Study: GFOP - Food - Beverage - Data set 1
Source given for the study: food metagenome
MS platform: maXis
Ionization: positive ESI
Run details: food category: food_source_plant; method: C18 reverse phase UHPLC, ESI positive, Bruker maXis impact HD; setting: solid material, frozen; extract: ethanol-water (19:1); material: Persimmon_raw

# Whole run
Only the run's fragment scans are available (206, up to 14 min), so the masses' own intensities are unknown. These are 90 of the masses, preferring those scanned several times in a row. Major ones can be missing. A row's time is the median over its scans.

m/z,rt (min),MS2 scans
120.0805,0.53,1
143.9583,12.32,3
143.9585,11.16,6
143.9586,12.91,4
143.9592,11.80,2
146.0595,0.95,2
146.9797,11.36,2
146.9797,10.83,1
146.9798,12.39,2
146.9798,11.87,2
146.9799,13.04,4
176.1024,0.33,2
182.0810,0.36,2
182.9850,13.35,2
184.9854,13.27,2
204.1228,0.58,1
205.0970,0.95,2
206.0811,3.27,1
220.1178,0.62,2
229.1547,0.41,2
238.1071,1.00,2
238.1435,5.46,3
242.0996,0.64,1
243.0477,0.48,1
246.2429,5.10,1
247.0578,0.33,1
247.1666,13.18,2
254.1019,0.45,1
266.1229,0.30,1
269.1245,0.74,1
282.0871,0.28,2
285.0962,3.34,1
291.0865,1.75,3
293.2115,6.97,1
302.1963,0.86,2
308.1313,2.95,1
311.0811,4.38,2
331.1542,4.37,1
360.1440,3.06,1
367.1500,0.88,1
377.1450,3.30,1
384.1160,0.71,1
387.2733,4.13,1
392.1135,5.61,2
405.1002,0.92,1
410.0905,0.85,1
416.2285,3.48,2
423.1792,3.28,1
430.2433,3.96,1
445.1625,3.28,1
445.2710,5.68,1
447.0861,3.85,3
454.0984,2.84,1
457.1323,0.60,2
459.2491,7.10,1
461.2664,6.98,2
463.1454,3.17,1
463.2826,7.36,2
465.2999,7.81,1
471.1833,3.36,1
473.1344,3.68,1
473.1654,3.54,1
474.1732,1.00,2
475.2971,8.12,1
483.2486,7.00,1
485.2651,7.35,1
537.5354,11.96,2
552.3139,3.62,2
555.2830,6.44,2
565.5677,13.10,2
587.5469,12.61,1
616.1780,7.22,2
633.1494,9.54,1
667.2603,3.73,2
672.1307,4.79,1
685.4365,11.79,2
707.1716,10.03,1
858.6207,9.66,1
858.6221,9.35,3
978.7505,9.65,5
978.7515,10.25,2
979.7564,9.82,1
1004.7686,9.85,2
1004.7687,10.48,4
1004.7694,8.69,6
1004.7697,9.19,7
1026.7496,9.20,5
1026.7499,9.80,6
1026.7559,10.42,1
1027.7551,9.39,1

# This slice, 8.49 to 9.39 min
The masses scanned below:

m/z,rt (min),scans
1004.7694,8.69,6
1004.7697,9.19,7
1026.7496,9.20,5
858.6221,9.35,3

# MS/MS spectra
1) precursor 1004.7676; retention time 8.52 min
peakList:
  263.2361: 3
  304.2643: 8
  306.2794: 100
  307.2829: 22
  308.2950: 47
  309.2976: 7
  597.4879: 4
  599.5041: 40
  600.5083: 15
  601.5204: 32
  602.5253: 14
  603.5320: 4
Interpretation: Ion C59H107NO9P+, likely [M+H]+ of C59H106NO9P; structure open. Class: Glycerophospholipids.
Peaks: m/z 306.2794 C20H36NO+; m/z 308.2950 C20H38NO+; m/z 597.4879 C39H65O4+; m/z 599.5041 C39H67O4+; m/z 601.5204 C42H67NO+•; m/z 603.5320 C39H71O4+

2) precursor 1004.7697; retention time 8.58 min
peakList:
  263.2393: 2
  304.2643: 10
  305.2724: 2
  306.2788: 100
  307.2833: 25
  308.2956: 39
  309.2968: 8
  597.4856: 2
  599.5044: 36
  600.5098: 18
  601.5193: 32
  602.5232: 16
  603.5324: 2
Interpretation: Ion C59H107NO9P+, likely [M+H]+ of C59H106NO9P; structure open.
Peaks: m/z 306.2788 C20H36NO+; m/z 599.5044 C39H67O4+; m/z 601.5193 C39H69O4+; m/z 602.5232 C35H73NO4P+

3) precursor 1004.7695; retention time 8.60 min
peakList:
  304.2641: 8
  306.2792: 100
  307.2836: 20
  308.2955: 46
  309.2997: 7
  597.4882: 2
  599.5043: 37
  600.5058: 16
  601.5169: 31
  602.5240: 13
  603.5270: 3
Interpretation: Ion C59H107NO9P+, likely [M+H]+ of C59H106NO9P; structure open. Class: Glycerophospholipids.
Peaks: m/z 306.2792 C20H36NO+; m/z 599.5043 C39H67O4+; m/z 601.5169 C39H69O4+; m/z 602.5240 C35H73NO4P+

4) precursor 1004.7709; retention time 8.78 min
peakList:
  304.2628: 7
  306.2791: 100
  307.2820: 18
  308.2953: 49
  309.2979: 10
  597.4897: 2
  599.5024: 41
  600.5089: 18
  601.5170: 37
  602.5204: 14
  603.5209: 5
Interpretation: Ion C59H107NO9P+, likely [M+H]+ of C59H106NO9P; structure open. Class: Glycerophospholipids.
Peaks: m/z 304.2628 C20H34NO+; m/z 306.2791 C20H36NO+; m/z 308.2953 C20H38NO+; m/z 599.5024 C39H67O4+; m/z 600.5089 C35H71NO4P+; m/z 601.5170 C39H69O4+

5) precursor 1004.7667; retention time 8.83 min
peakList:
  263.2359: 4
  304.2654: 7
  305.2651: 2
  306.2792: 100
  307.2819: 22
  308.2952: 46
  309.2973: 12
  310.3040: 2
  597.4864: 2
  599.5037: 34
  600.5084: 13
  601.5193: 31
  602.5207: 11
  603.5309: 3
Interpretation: Ion C59H107NO9P+, likely [M+H]+ of C59H106NO9P; structure open.
Peaks: m/z 306.2792 C20H36NO+; m/z 308.2952 C20H38NO+; m/z 599.5037 C39H67O4+; m/z 601.5193 C39H69O4+

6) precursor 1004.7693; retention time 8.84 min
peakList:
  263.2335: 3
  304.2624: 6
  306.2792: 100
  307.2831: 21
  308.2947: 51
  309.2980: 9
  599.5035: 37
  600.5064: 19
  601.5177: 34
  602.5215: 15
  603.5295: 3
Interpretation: Ion C59H107NO9P+, likely [M+H]+ of C59H106NO9P; structure open. Class: Glycerophospholipids.
Peaks: m/z 304.2624 C20H34NO+; m/z 306.2792 C20H36NO+; m/z 308.2947 C20H38NO+; m/z 599.5035 C39H67O4+; m/z 601.5177 C39H69O4+

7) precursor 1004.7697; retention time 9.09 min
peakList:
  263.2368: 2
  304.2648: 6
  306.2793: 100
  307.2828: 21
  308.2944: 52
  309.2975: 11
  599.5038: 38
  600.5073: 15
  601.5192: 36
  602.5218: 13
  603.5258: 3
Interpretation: Ion C59H107NO9P+, likely [M+H]+ of C59H106NO9P; structure open. Class: Glycerophospholipids.
Peaks: m/z 306.2793 C20H36NO+; m/z 308.2944 C20H38NO+; m/z 599.5038 C39H67O4+; m/z 601.5192 C39H69O4+

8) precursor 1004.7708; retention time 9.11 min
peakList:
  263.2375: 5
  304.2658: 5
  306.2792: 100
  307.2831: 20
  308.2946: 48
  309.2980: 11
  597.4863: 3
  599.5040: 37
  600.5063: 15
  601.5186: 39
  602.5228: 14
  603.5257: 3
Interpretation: Ion C59H107NO9P+, likely [M+H]+ of C59H106NO9P; structure open. Class: Glycerophospholipids.
Peaks: m/z 306.2792 C20H36NO+; m/z 308.2946 C20H38NO+; m/z 599.5040 C39H67O4+; m/z 601.5186 C39H69O4+

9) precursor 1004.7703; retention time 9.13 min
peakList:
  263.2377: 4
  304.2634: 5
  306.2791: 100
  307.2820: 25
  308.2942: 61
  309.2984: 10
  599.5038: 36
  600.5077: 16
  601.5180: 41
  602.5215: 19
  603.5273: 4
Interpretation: Ion C59H107NO9P+, likely [M+H]+ of C59H106NO9P; structure open. Class: Glycerophospholipids.
Peaks: m/z 304.2634 C20H34NO+; m/z 306.2791 C20H36NO+; m/z 308.2942 C20H38NO+; m/z 599.5038 C39H67O4+; m/z 601.5180 C39H69O4+

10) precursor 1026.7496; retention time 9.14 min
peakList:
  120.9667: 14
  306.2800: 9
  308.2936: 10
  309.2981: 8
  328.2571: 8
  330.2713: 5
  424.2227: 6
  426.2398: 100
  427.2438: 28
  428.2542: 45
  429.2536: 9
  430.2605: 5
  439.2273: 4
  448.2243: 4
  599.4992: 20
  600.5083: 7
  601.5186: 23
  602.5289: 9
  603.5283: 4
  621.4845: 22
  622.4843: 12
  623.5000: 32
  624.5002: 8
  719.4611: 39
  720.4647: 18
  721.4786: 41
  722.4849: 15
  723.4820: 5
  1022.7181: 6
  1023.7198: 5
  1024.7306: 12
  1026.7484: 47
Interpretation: Comes out with scan 7, and the two masses fit one molecule, C59H106NO9P, as [M+H]+ there and [M+Na]+ here. That would make the ion C59H106NNaO9P+.
Peaks: m/z 308.2936 C20H38NO+; m/z 601.5186 C39H69O4+; m/z 602.5289 C42H68NO+; m/z 1026.7484 C59H106NNaO9P+ (precursor)
Possible structures for C59H106NO9P [M+Na]+ (probability): CCCCCC=CCC=CCCCCCCCC(=O)NCCOP(=O)(O)OCC(COC(=O)CCCCCCCC=CCC=CCCCCC)OC(=O)CCCCCCCC=CCCCCCCCC, p=26%; not listed, p=74%

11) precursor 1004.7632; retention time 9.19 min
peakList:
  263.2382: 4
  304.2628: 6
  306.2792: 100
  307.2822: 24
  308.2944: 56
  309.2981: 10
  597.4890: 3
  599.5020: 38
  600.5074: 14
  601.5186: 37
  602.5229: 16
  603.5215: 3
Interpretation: Ion C59H107NO9P+, likely [M+H]+ of C59H106NO9P; structure open. Class: Glycerophospholipids.
Peaks: m/z 304.2628 C20H34NO+; m/z 306.2792 C20H36NO+; m/z 308.2944 C20H38NO+; m/z 599.5020 C39H67O4+; m/z 601.5186 C39H69O4+

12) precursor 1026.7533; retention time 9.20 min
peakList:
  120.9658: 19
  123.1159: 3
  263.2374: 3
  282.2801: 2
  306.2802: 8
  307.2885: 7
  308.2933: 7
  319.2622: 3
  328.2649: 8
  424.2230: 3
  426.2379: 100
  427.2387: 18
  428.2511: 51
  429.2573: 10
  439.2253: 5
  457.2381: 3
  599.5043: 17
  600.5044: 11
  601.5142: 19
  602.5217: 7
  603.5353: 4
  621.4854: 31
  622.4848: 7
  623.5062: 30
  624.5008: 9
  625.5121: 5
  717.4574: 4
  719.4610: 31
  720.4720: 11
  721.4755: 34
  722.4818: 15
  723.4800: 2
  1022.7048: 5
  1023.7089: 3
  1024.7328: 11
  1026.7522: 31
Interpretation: Appears at about the same time as scan 7, and the two masses fit one molecule, C59H106NO9P, as [M+H]+ there and [M+Na]+ here. The ion is then C59H106NNaO9P+.
Peaks: m/z 308.2933 C20H38NO+; m/z 428.2511 C20H40NNaO5P+; m/z 439.2253 C30H31O3+; m/z 599.5043 C39H67O4+; m/z 601.5142 C37H70NaO4+; m/z 720.4720 C41H69O8P+•; m/z 1026.7522 C59H106NNaO9P+ (precursor)
Possible structures for C59H106NO9P [M+Na]+ (probability): CCCCCC=CCC=CCCCCCCCC(=O)NCCOP(=O)(O)OCC(COC(=O)CCCCCCCC=CCC=CCCCCC)OC(=O)CCCCCCCC=CCCCCCCCC, p=26%; not listed, p=74%

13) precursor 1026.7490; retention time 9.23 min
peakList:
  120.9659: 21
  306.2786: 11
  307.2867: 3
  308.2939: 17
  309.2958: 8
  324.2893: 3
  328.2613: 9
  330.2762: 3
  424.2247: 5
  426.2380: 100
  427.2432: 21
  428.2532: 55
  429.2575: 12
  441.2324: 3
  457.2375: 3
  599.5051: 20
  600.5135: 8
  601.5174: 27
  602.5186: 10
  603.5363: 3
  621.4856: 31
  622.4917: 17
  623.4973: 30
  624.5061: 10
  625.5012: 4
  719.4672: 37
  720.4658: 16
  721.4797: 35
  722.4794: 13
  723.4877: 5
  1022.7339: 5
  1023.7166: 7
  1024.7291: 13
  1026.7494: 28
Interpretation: Comes out with scan 7, and together they fit one molecule, C59H106NO9P, as [M+H]+ there and [M+Na]+ here. The ion is then C59H106NNaO9P+.
Peaks: m/z 306.2786 C20H36NO+; m/z 308.2939 C20H38NO+; m/z 600.5135 C42H66NO+; m/z 624.5061 C35H72NNaO4P+; m/z 720.4658 C39H70NaO8P+•; m/z 721.4797 C41H70O8P+; m/z 1026.7494 C59H106NNaO9P+ (precursor)
Possible structures for C59H106NO9P [M+Na]+ (probability): CCCCCC=CCC=CCCCCCCCC(=O)NCCOP(=O)(O)OCC(COC(=O)CCCCCCCC=CCC=CCCCCC)OC(=O)CCCCCCCC=CCCCCCCCC, p=26%; not listed, p=74%

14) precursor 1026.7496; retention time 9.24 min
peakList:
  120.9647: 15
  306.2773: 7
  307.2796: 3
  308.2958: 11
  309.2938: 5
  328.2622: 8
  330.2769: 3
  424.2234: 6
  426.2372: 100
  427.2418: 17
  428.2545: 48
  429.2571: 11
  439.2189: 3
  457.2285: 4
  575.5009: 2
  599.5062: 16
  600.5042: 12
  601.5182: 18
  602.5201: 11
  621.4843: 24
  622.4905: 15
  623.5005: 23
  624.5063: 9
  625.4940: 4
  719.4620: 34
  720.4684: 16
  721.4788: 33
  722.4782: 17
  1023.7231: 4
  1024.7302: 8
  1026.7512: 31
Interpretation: Elutes with scan 7, and the two masses fit one molecule, C59H106NO9P, as [M+H]+ there and [M+Na]+ here. The ion is then C59H106NNaO9P+.
Peaks: m/z 306.2773 C20H36NO+; m/z 328.2622 C22H34NO+; m/z 426.2372 C20H38NNaO5P+; m/z 601.5182 C39H69O4+; m/z 622.4905 C35H70NNaO4P+; m/z 1026.7512 C59H106NNaO9P+ (precursor)
Possible structures for C59H106NO9P [M+Na]+ (probability): CCCCCC=CCC=CCCCCCCCC(=O)NCCOP(=O)(O)OCC(COC(=O)CCCCCCCC=CCC=CCCCCC)OC(=O)CCCCCCCC=CCCCCCCCC, p=26%; not listed, p=74%

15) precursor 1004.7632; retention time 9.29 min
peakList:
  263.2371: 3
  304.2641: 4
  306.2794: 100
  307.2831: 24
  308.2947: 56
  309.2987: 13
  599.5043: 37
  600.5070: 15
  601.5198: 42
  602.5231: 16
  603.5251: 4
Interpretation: Ion C59H107NO9P+, likely [M+H]+ of C59H106NO9P; structure open. Class: Glycerophospholipids.
Peaks: m/z 306.2794 C20H36NO+; m/z 308.2947 C20H38NO+; m/z 599.5043 C39H67O4+

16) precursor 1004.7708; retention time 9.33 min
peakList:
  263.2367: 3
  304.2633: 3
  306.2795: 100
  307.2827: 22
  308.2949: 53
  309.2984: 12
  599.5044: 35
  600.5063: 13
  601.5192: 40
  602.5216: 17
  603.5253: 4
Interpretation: Ion C59H107NO9P+, likely [M+H]+ of C59H106NO9P; structure open. Class: Glycerophospholipids.
Peaks: m/z 306.2795 C20H36NO+; m/z 308.2949 C20H38NO+; m/z 599.5044 C39H67O4+; m/z 601.5192 C39H69O4+

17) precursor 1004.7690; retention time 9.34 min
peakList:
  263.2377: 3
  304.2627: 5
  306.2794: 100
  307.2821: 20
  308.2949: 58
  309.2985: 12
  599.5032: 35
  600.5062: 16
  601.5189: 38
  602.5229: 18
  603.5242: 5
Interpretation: Ion C59H107NO9P+, likely [M+H]+ of C59H106NO9P; structure open. Class: Glycerophospholipids.
Peaks: m/z 304.2627 C20H34NO+; m/z 306.2794 C20H36NO+; m/z 308.2949 C20H38NO+; m/z 599.5032 C39H67O4+; m/z 601.5189 C39H69O4+

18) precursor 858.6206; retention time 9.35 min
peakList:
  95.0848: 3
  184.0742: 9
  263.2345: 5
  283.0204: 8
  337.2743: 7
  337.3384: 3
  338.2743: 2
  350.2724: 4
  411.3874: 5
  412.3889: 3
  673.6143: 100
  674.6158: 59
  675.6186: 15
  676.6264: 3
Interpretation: Fragments are those of a phosphatidylserine. Mass fits PS 41:2, C47H88NO10P, as [M+H]+.
Peaks: m/z 283.0204 C8H12O9P+

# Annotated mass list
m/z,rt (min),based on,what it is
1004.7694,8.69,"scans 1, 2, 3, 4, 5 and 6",probably C59H106NO9P [M+H]+
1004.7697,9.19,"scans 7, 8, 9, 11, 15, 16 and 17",probably C59H106NO9P [M+H]+
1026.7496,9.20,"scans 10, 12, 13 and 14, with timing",probably [M+Na]+ of the molecule that gives 1004.7697 (C59H106NO9P)
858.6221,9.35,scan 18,"PS 41:2, C47H88NO10P [M+H]+"

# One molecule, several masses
- At 9.19 min, 2 masses probably come from one molecule, C59H106NO9P: 1004.7697 [M+H]+ and 1026.7496 [M+Na]+.